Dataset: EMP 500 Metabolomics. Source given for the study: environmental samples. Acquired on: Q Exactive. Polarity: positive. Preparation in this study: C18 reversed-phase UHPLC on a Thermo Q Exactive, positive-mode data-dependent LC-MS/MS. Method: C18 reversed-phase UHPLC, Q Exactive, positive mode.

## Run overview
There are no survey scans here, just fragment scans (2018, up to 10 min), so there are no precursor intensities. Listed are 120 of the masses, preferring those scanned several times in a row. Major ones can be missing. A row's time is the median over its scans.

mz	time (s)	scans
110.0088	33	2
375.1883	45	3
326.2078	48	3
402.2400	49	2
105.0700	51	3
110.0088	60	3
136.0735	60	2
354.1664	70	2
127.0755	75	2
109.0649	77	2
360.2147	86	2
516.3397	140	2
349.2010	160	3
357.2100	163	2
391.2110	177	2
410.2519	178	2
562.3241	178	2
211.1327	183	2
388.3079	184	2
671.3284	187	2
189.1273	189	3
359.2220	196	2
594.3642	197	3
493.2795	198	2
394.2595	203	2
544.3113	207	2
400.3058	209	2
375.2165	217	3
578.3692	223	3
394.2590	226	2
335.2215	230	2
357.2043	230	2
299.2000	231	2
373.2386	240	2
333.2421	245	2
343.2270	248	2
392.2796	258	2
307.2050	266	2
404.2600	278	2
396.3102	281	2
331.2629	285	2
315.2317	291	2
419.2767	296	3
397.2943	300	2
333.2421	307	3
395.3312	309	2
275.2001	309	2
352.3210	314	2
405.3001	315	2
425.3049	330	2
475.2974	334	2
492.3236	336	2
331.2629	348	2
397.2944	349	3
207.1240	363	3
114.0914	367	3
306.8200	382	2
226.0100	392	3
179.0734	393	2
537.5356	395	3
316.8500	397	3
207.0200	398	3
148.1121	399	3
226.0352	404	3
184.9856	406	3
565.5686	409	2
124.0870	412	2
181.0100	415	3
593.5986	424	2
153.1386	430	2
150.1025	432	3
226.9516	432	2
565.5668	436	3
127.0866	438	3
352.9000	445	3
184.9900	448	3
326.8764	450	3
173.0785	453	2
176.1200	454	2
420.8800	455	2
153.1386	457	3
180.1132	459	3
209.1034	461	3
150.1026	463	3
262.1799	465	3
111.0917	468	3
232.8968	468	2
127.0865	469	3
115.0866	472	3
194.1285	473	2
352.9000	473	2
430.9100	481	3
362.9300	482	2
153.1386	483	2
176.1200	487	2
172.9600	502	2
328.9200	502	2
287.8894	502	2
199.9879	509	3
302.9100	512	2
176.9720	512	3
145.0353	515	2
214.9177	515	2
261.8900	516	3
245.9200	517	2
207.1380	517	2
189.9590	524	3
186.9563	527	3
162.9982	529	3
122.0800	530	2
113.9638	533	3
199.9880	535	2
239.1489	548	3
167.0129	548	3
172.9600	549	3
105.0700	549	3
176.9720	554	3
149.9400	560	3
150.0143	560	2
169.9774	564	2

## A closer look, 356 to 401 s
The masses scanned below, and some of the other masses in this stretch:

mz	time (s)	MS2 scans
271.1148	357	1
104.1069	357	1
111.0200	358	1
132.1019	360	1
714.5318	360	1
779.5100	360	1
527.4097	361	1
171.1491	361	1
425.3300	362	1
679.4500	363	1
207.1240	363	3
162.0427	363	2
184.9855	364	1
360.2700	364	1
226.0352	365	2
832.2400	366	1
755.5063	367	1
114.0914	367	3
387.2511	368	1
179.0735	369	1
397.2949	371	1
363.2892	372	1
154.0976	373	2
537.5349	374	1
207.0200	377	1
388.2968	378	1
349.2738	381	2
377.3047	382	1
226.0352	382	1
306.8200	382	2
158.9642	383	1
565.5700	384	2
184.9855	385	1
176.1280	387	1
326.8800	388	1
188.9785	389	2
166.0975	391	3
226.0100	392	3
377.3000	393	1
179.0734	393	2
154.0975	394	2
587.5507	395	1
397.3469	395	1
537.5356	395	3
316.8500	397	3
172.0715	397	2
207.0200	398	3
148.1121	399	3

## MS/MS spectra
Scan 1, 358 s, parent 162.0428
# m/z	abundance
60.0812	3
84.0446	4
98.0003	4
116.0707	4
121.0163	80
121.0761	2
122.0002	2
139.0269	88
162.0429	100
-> Likely calcium adduct ion: CaC2H10N4O2+.

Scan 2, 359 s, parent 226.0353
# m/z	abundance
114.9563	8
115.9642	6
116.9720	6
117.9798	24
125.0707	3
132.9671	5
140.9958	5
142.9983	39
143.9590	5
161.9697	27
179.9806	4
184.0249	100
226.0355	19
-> Likely inorganic or metal-containing ion. A better scan would help confirm this.

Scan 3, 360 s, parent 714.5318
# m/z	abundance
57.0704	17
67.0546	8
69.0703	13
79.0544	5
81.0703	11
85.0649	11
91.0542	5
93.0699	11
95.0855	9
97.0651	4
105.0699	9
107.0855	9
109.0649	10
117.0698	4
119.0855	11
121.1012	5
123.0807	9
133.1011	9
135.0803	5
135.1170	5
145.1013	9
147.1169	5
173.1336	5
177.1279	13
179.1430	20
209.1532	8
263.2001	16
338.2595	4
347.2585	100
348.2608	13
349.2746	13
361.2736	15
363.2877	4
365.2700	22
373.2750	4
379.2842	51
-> Ranked ion formulas (unconfirmed): C43H72NO7+ 0.65. The first would be C43H71NO7 as [M+H]+. Assuming C43H72NO7+: assigned ions: 379.2842 C23H39O4+, 365.2700 C22H37O4+, 361.2736 C23H37O3+, 349.2746 C22H37O3+, 347.2585 C22H35O3+, 263.2001 C17H27O2+, 209.1532 C13H21O2+, 179.1430 C12H19O+, 177.1279 C12H17O+, 173.1336 C13H17+, 147.1169 C11H15+, 135.1170 C10H15+, 135.0803 C9H11O+, 123.0807 C8H11O+, 119.0855 C9H11+, 117.0698 C9H9+, 109.0649 C7H9O+, 107.0855 C8H11+, 105.0699 C8H9+, 95.0855 C7H11+, 93.0699 C7H9+, 91.0542 C7H7+, 85.0649 C5H9O+, 81.0703 C6H9+, 79.0544 C6H7+, 69.0703 C5H9+, 67.0546 C5H7+, 57.0704 C4H9+.

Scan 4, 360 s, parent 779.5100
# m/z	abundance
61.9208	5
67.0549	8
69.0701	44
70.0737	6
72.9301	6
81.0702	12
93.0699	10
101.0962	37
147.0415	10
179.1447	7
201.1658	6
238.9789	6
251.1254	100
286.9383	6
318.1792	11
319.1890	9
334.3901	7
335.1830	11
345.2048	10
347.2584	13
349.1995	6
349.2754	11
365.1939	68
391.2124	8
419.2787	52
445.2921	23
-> Small ions: 93.0699 C7H9+, 81.0702 C6H9+, 69.0701 C5H9+, 67.0549 C5H7+.

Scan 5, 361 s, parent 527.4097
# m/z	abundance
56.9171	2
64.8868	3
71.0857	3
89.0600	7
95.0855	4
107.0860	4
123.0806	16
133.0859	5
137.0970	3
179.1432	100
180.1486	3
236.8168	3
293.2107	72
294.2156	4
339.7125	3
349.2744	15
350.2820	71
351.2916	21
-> Ion formula probably C34H55O4+.
Peak formulas, by exact mass:
351.2916 C22H39O3+
350.2820 C22H38O3+•
349.2744 C22H37O3+
293.2107 C18H29O3+
179.1432 C12H19O+
123.0806 C8H11O+
107.0860 C8H11+

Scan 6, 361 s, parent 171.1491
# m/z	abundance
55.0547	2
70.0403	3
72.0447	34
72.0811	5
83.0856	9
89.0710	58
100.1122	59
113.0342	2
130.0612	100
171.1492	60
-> Ion C9H19N2O+, likely [M+H]+ of C9H18N2O; structure open.
Peak formulas, by exact mass:
171.1492 precursor
100.1122 C6H14N+ loss of C3H5NO
89.0710 C3H9N2O+ loss of C6H10
83.0856 C6H11+ loss of C3H8N2O
72.0811 C4H10N+ loss of C5H9NO
72.0447 C3H6NO+ loss of C6H13N

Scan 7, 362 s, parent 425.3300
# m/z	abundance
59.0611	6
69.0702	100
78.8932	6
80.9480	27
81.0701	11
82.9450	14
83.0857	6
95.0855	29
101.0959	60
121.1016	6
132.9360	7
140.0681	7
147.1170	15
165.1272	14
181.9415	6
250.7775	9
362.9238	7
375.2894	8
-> Small ions: 147.1170 C11H15+, 95.0855 C7H11+, 83.0857 C6H11+, 81.0701 C6H9+, 69.0702 C5H9+, 59.0611 C2H7N2+. Ranked ion formulas (unconfirmed): C25H46ClN2O+ 0.10.

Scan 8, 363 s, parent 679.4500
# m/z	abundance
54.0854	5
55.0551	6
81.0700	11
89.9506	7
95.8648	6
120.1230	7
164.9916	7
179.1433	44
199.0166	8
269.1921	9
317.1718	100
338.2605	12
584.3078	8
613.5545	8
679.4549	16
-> Small ions: 81.0700 C6H9+, 55.0551 C4H7+.

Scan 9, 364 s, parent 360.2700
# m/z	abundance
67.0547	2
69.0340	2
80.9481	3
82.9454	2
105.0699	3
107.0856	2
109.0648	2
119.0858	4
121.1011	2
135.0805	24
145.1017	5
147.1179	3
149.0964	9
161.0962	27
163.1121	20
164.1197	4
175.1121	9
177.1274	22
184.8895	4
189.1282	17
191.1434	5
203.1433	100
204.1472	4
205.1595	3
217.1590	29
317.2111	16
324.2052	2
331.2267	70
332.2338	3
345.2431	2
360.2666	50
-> Small ions: 149.0964 C10H13O+.

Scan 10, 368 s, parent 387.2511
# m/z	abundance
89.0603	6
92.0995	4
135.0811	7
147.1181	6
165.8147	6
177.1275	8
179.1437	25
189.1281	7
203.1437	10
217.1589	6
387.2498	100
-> Ion formula probably C22H36NaO4+. Another ion of the same compound would help confirm this.
Peak formulas, by exact mass:
387.2498 precursor
217.1589 C15H21O+
203.1437 C14H19O+
189.1281 C13H17O+
179.1437 C12H19O+
177.1275 C12H17O+
135.0811 C9H11O+

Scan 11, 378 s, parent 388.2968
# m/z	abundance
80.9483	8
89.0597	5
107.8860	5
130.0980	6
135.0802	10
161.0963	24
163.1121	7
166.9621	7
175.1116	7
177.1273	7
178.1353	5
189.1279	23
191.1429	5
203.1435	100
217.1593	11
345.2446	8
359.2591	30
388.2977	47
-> Ranked ion formulas (unconfirmed): C23H38N3O2+ 0.22; C21H43NO3P+ 0.16.

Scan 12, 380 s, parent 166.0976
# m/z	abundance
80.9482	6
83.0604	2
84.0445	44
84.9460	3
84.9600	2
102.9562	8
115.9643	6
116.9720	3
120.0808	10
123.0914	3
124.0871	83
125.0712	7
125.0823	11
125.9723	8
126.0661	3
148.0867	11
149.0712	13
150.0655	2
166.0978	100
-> Ion formula C8H12N3O+; adduct and structure open.
Peak formulas, by exact mass:
166.0978 precursor
149.0712 C8H9N2O+ loss of NH3
148.0867 C8H10N3+ loss of H2O
125.0712 C6H9N2O+ loss of C2H3N
124.0871 C6H10N3+ loss of C2H2O
84.0445 C4H6NO+ loss of C4H6N2

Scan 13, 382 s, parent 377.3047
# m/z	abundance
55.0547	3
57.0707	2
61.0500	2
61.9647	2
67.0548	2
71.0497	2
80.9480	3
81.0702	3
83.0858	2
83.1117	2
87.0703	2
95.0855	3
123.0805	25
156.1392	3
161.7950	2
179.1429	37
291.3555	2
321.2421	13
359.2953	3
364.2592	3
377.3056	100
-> Ion formula C24H41O3+; adduct and structure open.
Peak formulas, by exact mass:
377.3056 precursor
359.2953 C24H39O2+ loss of H2O
321.2421 C20H33O3+ loss of C4H8
179.1429 C12H19O+
123.0805 C8H11O+
95.0855 C7H11+
83.0858 C6H11+
81.0702 C6H9+
71.0497 C4H7O+
67.0548 C5H7+
57.0707 C4H9+
55.0547 C4H7+

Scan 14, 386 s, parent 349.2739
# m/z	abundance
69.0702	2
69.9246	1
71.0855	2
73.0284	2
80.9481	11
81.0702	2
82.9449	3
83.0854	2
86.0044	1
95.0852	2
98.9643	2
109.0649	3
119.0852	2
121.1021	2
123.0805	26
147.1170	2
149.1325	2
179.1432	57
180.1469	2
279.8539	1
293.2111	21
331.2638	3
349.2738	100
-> Ion formula C22H37O3+; adduct and structure open.
Peak formulas, by exact mass:
349.2738 precursor
331.2638 C22H35O2+ loss of H2O
293.2111 C18H29O3+ loss of C4H8
179.1432 C12H19O+
123.0805 C8H11O+
109.0649 C7H9O+

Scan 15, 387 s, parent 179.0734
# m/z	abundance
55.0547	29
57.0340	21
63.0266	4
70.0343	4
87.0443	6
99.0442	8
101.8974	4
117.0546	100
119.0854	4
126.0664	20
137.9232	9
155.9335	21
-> [M+H]+ of C7H14O3S; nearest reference O=C([O-])CC(O)CC[S+](C)C, or a close isomer. Belongs to Organic acids and derivatives > Hydroxy acids and derivatives.
Peak formulas, by exact mass:
117.0546 C5H9O3+ loss of C2H6S
99.0442 C5H7O2+
87.0443 C4H7O2+ loss of C3H8OS
63.0266 C2H7S+
57.0340 C3H5O+
55.0547 C4H7+

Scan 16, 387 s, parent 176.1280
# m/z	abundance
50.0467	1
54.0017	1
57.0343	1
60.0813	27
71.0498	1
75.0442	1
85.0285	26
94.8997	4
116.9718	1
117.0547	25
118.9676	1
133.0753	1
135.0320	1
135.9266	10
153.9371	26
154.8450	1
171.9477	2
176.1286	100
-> Ion formula C8H18NO3+; adduct and structure open.
Peak formulas, by exact mass:
176.1286 precursor
117.0547 C5H9O3+ loss of C3H9N
85.0285 C4H5O2+
75.0442 C3H7O2+
60.0813 C3H10N+

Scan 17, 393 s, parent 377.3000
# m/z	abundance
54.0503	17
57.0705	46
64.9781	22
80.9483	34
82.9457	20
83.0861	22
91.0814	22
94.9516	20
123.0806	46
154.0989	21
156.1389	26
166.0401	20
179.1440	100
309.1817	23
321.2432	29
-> Small ions: 156.1389 C9H18NO+, 83.0861 C6H11+, 57.0705 C4H9+. Ranked ion formulas (unconfirmed): C19H41N2O5+ 0.16.

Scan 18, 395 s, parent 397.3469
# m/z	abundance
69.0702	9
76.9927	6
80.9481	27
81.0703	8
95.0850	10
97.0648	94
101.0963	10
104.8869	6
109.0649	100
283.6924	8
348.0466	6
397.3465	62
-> Ion C28H45O+, likely [M+H]+ of C28H44O; structure open. Class: Steroids and steroid derivatives.
Peak formulas, by exact mass:
397.3465 precursor
109.0649 C7H9O+
101.0963 C6H13O+
97.0648 C6H9O+
95.0850 C7H11+
81.0703 C6H9+
69.0702 C5H9+

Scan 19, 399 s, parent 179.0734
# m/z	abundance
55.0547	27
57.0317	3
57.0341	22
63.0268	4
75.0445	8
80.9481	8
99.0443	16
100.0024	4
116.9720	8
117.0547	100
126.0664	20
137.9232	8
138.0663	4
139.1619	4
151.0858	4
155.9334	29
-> Ion formula C7H15O3S+; adduct and structure open.
Peak formulas, by exact mass:
117.0547 C5H9O3+ loss of C2H6S
99.0443 C5H7O2+
75.0445 C3H7O2+
57.0341 C3H5O+
55.0547 C4H7+

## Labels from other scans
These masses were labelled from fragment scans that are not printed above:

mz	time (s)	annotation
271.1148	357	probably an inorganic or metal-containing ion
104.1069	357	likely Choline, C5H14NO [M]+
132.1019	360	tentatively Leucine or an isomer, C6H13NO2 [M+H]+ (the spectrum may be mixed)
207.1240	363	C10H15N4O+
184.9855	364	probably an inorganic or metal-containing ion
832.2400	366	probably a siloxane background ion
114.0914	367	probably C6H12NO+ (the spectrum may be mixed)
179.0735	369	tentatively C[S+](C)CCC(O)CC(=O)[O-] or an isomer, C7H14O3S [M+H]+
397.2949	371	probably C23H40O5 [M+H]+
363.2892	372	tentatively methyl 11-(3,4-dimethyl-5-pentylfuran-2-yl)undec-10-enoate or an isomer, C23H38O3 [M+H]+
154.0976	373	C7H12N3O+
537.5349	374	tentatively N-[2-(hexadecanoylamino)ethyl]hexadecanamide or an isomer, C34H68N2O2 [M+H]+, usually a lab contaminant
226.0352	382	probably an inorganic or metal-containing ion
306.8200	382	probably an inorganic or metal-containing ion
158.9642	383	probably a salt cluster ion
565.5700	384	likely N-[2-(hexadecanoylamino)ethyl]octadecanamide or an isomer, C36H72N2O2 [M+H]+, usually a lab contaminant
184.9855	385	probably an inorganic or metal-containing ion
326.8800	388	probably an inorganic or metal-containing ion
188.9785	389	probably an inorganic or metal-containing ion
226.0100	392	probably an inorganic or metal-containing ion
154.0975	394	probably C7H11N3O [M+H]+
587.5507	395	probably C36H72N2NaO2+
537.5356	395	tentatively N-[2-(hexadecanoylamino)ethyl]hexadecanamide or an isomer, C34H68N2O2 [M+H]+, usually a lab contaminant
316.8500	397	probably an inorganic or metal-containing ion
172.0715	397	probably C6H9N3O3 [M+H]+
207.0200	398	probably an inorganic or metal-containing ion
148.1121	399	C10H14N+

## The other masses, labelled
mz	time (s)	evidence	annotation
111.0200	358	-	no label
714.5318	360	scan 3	no label
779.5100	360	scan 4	no label
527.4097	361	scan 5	tentatively C34H55O4+
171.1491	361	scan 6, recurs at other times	probably C9H18N2O [M+H]+ (perhaps background, or a peak's tail)
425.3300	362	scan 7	no label
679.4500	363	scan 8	no label
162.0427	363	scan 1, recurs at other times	probably a calcium adduct ion (perhaps background, or a peak's tail)
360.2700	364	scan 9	no label
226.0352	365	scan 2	probably an inorganic or metal-containing ion
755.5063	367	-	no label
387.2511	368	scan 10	tentatively C22H36NaO4+
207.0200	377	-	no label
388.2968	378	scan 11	no label
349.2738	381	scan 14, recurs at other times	C22H37O3+ (perhaps background, or a peak's tail)
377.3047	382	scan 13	C24H41O3+
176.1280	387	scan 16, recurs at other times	C8H18NO3+ (perhaps background, or a peak's tail)
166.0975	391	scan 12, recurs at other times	C8H12N3O+ (perhaps background, or a peak's tail)
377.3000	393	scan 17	no label
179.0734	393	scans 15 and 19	tentatively C[S+](C)CCC(O)CC(=O)[O-] or an isomer, C7H14O3S [M+H]+
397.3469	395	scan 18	probably C28H44O [M+H]+